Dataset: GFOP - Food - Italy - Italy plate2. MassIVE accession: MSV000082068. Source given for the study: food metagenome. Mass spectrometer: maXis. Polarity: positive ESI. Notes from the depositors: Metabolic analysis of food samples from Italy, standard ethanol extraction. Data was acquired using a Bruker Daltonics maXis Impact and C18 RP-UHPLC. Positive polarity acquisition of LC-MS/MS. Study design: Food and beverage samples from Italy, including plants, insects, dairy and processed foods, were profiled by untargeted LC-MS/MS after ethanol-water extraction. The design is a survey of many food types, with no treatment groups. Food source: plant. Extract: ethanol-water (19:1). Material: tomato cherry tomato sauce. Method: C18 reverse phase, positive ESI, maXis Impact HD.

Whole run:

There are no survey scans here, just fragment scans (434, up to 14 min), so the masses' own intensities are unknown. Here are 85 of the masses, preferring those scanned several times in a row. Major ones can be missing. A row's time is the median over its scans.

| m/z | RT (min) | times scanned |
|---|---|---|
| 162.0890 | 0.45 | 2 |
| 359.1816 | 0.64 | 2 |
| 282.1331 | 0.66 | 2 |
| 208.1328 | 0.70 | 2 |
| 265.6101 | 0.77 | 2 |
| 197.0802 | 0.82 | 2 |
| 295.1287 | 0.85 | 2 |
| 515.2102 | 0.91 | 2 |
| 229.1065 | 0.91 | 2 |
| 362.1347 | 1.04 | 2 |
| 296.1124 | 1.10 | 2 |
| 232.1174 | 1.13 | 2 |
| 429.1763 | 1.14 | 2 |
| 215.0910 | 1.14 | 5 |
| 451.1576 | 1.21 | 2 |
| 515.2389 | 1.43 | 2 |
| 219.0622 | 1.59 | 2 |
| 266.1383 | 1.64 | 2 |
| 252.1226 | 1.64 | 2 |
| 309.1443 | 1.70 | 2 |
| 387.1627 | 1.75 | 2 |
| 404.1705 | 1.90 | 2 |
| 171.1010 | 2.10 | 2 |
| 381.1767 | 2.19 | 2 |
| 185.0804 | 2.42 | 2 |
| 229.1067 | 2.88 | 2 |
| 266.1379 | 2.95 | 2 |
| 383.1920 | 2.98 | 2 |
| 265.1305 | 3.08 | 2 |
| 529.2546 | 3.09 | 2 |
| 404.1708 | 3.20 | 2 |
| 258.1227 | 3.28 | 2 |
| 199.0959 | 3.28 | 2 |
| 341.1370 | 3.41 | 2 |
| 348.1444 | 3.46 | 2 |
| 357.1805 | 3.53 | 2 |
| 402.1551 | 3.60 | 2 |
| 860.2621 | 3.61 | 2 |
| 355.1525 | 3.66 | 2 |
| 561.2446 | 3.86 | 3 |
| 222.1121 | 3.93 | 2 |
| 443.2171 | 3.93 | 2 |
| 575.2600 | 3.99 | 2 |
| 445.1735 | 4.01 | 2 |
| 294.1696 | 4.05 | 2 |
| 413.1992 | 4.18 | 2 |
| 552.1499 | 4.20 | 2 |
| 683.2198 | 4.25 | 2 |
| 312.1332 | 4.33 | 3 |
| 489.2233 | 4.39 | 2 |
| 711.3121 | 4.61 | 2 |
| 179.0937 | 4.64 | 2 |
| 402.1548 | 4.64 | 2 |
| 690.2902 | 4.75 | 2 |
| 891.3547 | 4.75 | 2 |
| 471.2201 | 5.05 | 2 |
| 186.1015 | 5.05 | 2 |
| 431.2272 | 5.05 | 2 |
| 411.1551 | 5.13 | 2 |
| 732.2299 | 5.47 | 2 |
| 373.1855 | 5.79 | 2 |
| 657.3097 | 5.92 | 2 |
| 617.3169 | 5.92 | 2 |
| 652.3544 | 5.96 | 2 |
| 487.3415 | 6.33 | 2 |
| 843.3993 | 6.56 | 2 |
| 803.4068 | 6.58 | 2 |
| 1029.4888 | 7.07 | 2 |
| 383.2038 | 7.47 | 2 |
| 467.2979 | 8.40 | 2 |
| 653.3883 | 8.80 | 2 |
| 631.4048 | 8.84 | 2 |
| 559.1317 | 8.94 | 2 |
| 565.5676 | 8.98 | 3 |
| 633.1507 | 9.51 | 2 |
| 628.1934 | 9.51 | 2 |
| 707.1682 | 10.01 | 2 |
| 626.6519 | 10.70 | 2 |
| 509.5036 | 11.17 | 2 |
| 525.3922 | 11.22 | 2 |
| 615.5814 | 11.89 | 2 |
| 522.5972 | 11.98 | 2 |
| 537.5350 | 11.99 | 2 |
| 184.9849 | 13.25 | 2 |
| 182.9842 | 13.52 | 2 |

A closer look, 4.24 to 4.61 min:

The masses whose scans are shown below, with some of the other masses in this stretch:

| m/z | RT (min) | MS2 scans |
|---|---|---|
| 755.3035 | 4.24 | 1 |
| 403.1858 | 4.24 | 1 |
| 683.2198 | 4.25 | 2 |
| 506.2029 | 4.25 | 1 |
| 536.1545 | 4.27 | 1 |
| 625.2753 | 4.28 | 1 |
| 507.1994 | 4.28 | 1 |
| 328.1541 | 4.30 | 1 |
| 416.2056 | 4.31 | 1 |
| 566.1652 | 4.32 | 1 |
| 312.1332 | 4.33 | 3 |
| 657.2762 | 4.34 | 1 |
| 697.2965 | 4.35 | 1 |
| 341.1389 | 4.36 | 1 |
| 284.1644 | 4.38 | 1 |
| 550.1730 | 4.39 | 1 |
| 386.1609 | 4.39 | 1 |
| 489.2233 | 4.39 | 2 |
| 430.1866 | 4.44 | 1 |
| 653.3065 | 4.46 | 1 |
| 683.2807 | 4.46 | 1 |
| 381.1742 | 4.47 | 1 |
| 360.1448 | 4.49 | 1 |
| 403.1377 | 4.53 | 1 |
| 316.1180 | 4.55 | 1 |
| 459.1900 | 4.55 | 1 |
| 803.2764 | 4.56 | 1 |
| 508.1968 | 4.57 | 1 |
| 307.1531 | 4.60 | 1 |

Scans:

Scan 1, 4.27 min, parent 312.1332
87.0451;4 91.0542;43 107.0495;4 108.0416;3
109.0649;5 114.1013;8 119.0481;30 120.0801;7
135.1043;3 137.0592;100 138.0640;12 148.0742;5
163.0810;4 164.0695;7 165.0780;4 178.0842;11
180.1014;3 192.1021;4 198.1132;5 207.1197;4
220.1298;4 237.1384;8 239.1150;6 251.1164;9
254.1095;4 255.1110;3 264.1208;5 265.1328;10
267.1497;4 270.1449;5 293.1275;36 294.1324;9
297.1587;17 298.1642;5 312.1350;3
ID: Fragments with one fitting formula: 120.0801 C8H10N+, 114.1013 C5H12N3+, 91.0542 C7H7+. No confident formula. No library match.

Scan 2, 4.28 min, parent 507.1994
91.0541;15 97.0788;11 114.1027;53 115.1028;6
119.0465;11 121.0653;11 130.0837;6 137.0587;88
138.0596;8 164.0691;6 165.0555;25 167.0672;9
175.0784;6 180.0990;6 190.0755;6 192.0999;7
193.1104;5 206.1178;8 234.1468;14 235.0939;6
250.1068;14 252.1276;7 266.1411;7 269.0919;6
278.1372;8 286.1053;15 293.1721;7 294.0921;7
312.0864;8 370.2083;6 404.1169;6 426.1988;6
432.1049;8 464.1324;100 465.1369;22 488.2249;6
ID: Fragments with one fitting formula: 121.0653 C8H9O+, 91.0541 C7H7+. No confident formula. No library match.

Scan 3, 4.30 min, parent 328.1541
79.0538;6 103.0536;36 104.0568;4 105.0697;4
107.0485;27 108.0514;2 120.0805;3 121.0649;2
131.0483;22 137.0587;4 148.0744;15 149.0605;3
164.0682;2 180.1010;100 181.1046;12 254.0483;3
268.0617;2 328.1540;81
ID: The ion is C19H22NO4+.
Peak formulas, by exact mass:
m/z 79.0538 C6H7+
m/z 103.0536 C8H7+
m/z 105.0697 C8H9+
m/z 107.0485 C7H7O+
m/z 131.0483 C9H7O+ loss of C10H15NO3
m/z 148.0744 C9H10NO+ loss of C10H12O3
m/z 180.1010 C10H14NO2+ loss of C9H8O2
m/z 328.1540 C19H22NO4+ (precursor)

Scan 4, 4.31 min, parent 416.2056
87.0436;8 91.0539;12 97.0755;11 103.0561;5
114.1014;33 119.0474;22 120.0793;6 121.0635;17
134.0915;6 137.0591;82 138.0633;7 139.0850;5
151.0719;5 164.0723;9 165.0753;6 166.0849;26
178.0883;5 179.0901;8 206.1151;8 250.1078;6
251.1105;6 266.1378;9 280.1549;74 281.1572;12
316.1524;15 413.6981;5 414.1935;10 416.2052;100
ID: Fragments with one fitting formula: 114.1014 C5H12N3+, 97.0755 C5H9N2+, 91.0539 C7H7+, 87.0436 C4H7O2+. No confident formula. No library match.

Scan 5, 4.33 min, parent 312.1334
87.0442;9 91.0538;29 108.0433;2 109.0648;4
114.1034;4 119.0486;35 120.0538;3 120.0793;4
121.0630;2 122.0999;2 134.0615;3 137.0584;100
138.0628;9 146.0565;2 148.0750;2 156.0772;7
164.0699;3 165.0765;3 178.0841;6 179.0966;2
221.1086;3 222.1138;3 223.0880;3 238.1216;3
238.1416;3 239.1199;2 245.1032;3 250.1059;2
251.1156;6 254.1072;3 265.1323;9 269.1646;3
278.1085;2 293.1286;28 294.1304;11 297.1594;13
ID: Fragments with one fitting formula: 91.0538 C7H7+, 87.0442 C4H7O2+. No confident formula. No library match.

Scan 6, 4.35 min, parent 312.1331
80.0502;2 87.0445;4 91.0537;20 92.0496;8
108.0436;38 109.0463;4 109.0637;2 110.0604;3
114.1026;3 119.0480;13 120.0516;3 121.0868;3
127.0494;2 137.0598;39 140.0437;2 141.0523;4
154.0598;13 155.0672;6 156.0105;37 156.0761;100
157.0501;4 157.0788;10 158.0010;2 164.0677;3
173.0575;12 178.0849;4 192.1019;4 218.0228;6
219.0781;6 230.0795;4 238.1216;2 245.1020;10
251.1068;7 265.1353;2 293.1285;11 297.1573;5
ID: Fragments with one fitting formula: 154.0598 C6H8N3O2+, 92.0496 C6H6N+, 91.0537 C7H7+. No confident formula. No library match.

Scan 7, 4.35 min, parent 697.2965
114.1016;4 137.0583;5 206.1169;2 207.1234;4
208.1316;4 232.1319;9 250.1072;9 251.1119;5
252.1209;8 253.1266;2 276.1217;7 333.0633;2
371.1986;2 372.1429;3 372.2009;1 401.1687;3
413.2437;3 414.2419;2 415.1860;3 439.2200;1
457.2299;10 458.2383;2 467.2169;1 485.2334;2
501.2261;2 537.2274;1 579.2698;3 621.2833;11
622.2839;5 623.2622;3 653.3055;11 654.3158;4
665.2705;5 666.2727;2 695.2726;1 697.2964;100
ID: Losses from the precursor: CO2 to 653.3055. Fragments with one fitting formula: 114.1016 C5H12N3+. No confident formula. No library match.

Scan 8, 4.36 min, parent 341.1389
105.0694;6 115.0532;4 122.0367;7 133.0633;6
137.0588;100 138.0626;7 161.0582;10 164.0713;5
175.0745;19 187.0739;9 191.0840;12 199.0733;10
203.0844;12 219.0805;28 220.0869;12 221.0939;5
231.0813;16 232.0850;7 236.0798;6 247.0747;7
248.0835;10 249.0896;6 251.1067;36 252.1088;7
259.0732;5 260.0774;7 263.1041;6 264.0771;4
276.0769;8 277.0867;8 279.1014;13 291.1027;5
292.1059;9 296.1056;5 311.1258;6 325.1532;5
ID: The ion is C20H21O5+.
Peak formulas, by exact mass:
m/z 105.0694 C8H9+
m/z 115.0532 C9H7+
m/z 133.0633 C9H9O+
m/z 161.0582 C10H9O2+ loss of C10H12O3
m/z 175.0745 C11H11O2+ loss of C9H10O3
m/z 187.0739 C12H11O2+ loss of C8H10O3
m/z 191.0840 C15H11+ loss of C5H10O5
m/z 199.0733 C13H11O2+ loss of C7H10O3
m/z 203.0844 C16H11+ loss of C4H10O5
m/z 219.0805 C16H11O+ loss of C4H10O4
m/z 220.0869 C16H12O+•
m/z 221.0939 C16H13O+ loss of C4H8O4
m/z 247.0747 C17H11O2+
m/z 248.0835 C17H12O2+•
m/z 249.0896 C17H13O2+ loss of C3H8O3
m/z 251.1067 C17H15O2+ loss of C3H6O3
m/z 259.0732 C18H11O2+
m/z 263.1041 C18H15O2+ loss of C2H6O3
m/z 279.1014 C18H15O3+ loss of C2H6O2
m/z 311.1258 C19H19O4+ loss of CH2O

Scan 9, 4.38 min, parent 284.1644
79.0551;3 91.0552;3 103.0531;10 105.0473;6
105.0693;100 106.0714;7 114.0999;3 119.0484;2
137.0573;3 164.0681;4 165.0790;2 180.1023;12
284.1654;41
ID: The ion is C18H22NO2+.
Peak formulas, by exact mass:
m/z 103.0531 C8H7+ loss of C10H15NO2
m/z 105.0693 C8H9+ loss of C10H13NO2
m/z 180.1023 C10H14NO2+ loss of C8H8
m/z 284.1654 C18H22NO2+ (precursor)

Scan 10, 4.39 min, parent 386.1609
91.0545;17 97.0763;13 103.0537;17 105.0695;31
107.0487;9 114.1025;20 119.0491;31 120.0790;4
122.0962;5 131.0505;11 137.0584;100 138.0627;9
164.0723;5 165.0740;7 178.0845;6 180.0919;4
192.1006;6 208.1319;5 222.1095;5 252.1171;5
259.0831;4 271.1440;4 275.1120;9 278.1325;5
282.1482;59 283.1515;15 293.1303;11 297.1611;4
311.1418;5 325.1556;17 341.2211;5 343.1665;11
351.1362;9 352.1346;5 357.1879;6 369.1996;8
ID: Fragments with one fitting formula: 105.0695 C8H9+, 103.0537 C8H7+, 97.0763 C5H9N2+, 91.0545 C7H7+. No confident formula. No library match.

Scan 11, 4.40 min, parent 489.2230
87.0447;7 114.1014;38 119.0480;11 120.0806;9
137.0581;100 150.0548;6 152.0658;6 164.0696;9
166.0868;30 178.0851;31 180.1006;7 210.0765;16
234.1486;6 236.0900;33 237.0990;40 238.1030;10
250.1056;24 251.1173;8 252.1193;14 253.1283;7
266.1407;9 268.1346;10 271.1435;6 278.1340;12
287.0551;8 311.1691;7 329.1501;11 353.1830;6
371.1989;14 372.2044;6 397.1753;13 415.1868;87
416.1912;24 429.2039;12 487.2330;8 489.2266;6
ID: Fragments with one fitting formula: 120.0806 C8H10N+, 114.1014 C5H12N3+, 87.0447 C4H7O2+. No confident formula. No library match.

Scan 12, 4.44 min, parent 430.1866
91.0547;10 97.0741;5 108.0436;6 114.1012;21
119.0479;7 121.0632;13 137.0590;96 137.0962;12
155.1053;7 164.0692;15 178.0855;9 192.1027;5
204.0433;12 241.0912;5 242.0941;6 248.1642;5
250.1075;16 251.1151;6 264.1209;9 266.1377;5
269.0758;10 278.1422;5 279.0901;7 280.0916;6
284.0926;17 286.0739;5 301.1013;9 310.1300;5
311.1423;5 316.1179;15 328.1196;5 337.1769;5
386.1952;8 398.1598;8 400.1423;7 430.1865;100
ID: Fragments with one fitting formula: 137.0962 C9H13O+, 114.1012 C5H12N3+, 91.0547 C7H7+. No confident formula. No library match.

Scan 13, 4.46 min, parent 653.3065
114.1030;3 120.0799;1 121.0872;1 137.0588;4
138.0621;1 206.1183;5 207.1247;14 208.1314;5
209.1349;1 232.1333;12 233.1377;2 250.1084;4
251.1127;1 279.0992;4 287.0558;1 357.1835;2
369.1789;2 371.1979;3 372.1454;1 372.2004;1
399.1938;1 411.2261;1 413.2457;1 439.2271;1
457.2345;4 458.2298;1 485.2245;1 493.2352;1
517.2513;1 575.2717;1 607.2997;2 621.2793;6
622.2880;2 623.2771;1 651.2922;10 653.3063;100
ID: Losses from the precursor: CH4O to 621.2793, CH2O2 to 607.2997. Fragments with one fitting formula: 120.0799 C8H10N+. Candidate ion formulas, none certain: C35H45N2O10+ 0.21. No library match.

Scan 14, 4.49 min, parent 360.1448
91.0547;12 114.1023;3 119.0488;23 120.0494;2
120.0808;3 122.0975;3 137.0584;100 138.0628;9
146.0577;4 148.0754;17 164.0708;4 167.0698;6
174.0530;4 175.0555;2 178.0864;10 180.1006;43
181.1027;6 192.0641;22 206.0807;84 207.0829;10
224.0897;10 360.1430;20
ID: C19H22NO6+; most likely C19H21NO6 as [M+H]+. No structure assigned. Class: Phenols.
Peak formulas, by exact mass:
m/z 91.0547 C7H7+
m/z 119.0488 C8H7O+
m/z 148.0754 C9H10NO+
m/z 167.0698 C9H11O3+ loss of C10H11NO3
m/z 178.0864 C10H12NO2+ loss of C9H10O4
m/z 180.1006 C10H14NO2+ loss of C9H8O4
m/z 192.0641 C10H10NO3+ loss of C9H12O3
m/z 206.0807 C11H12NO3+ loss of C8H10O3
m/z 224.0897 C11H14NO4+ loss of C8H8O2
m/z 360.1430 C19H22NO6+ (precursor)

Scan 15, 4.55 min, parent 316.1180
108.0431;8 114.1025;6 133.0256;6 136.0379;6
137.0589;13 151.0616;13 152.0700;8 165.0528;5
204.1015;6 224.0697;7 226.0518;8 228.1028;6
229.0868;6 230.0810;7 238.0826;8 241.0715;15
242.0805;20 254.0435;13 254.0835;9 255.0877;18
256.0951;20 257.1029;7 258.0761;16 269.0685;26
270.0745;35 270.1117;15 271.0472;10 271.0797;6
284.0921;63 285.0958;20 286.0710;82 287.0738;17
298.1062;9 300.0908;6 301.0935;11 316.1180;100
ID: The ion is C17H18NO5+.
Peak formulas, by exact mass:
m/z 108.0431 C6H6NO+
m/z 136.0379 C7H6NO2+ loss of C10H12O3
m/z 151.0616 C8H9NO2+•
m/z 152.0700 C8H10NO2+ loss of C9H8O3
m/z 165.0528 C9H9O3+ loss of C8H9NO2
m/z 204.1015 C12H14NO2+ loss of C5H4O3
m/z 224.0697 C14H10NO2+ loss of C3H8O3
m/z 230.0810 C13H12NO3+ loss of C4H6O2
m/z 241.0715 C14H11NO3+•
m/z 242.0805 C14H12NO3+ loss of C3H6O2
m/z 254.0435 C14H8NO4+
m/z 255.0877 C15H13NO3+•
m/z 256.0951 C15H14NO3+ loss of C2H4O2
m/z 258.0761 C14H12NO4+ loss of C3H6O
m/z 269.0685 C15H11NO4+•
m/z 270.0745 C15H12NO4+ loss of C2H6O
m/z 270.1117 C16H16NO3+ loss of CH2O2
m/z 284.0921 C16H14NO4+ loss of CH4O
m/z 286.0710 C15H12NO5+ loss of C2H6
m/z 298.1062 C17H16NO4+ loss of H2O
m/z 301.0935 C16H15NO5+•
m/z 316.1180 C17H18NO5+ (precursor)

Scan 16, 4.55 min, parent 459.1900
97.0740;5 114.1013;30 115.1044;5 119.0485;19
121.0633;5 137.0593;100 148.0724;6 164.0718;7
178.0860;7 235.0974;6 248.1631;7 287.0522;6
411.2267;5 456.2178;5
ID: Fragments with one fitting formula: 114.1013 C5H12N3+. Candidate ion formulas, none certain: C19H29N6NaO4P+ 0.21. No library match.

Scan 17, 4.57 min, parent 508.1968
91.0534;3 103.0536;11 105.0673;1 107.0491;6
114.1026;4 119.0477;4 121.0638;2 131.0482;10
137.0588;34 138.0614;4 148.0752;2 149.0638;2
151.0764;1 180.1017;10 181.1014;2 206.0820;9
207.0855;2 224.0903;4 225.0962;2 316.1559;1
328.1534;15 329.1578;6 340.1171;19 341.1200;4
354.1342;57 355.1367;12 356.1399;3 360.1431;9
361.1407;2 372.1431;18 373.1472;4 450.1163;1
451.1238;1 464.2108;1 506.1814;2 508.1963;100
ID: Fragments with one fitting formula: 107.0491 C7H7O+, 103.0536 C8H7+, 91.0534 C7H7+. No confident formula. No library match.

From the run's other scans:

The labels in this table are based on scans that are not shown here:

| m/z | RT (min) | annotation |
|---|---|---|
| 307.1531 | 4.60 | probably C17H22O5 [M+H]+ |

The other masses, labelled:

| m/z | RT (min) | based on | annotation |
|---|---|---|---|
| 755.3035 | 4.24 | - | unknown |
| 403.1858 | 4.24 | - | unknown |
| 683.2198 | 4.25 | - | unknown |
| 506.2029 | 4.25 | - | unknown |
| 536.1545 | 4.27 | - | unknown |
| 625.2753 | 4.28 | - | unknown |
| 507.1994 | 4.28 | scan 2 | unknown |
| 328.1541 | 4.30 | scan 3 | C19H22NO4+ |
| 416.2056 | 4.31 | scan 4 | unknown |
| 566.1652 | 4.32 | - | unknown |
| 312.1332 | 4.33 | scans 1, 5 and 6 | unknown |
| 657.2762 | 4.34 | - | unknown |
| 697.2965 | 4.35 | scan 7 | unknown |
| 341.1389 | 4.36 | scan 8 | C20H21O5+ |
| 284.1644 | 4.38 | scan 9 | C18H22NO2+ |
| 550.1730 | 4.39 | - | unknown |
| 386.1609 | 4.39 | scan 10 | unknown |
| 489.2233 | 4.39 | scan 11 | unknown |
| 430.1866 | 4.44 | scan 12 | unknown |
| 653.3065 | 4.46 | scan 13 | unknown |
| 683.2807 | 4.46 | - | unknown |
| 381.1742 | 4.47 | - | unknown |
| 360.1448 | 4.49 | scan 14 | probably C19H21NO6 [M+H]+ |
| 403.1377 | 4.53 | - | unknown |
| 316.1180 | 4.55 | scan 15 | C17H18NO5+ |
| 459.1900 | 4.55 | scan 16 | unknown |
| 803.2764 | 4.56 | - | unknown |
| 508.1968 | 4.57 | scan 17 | unknown |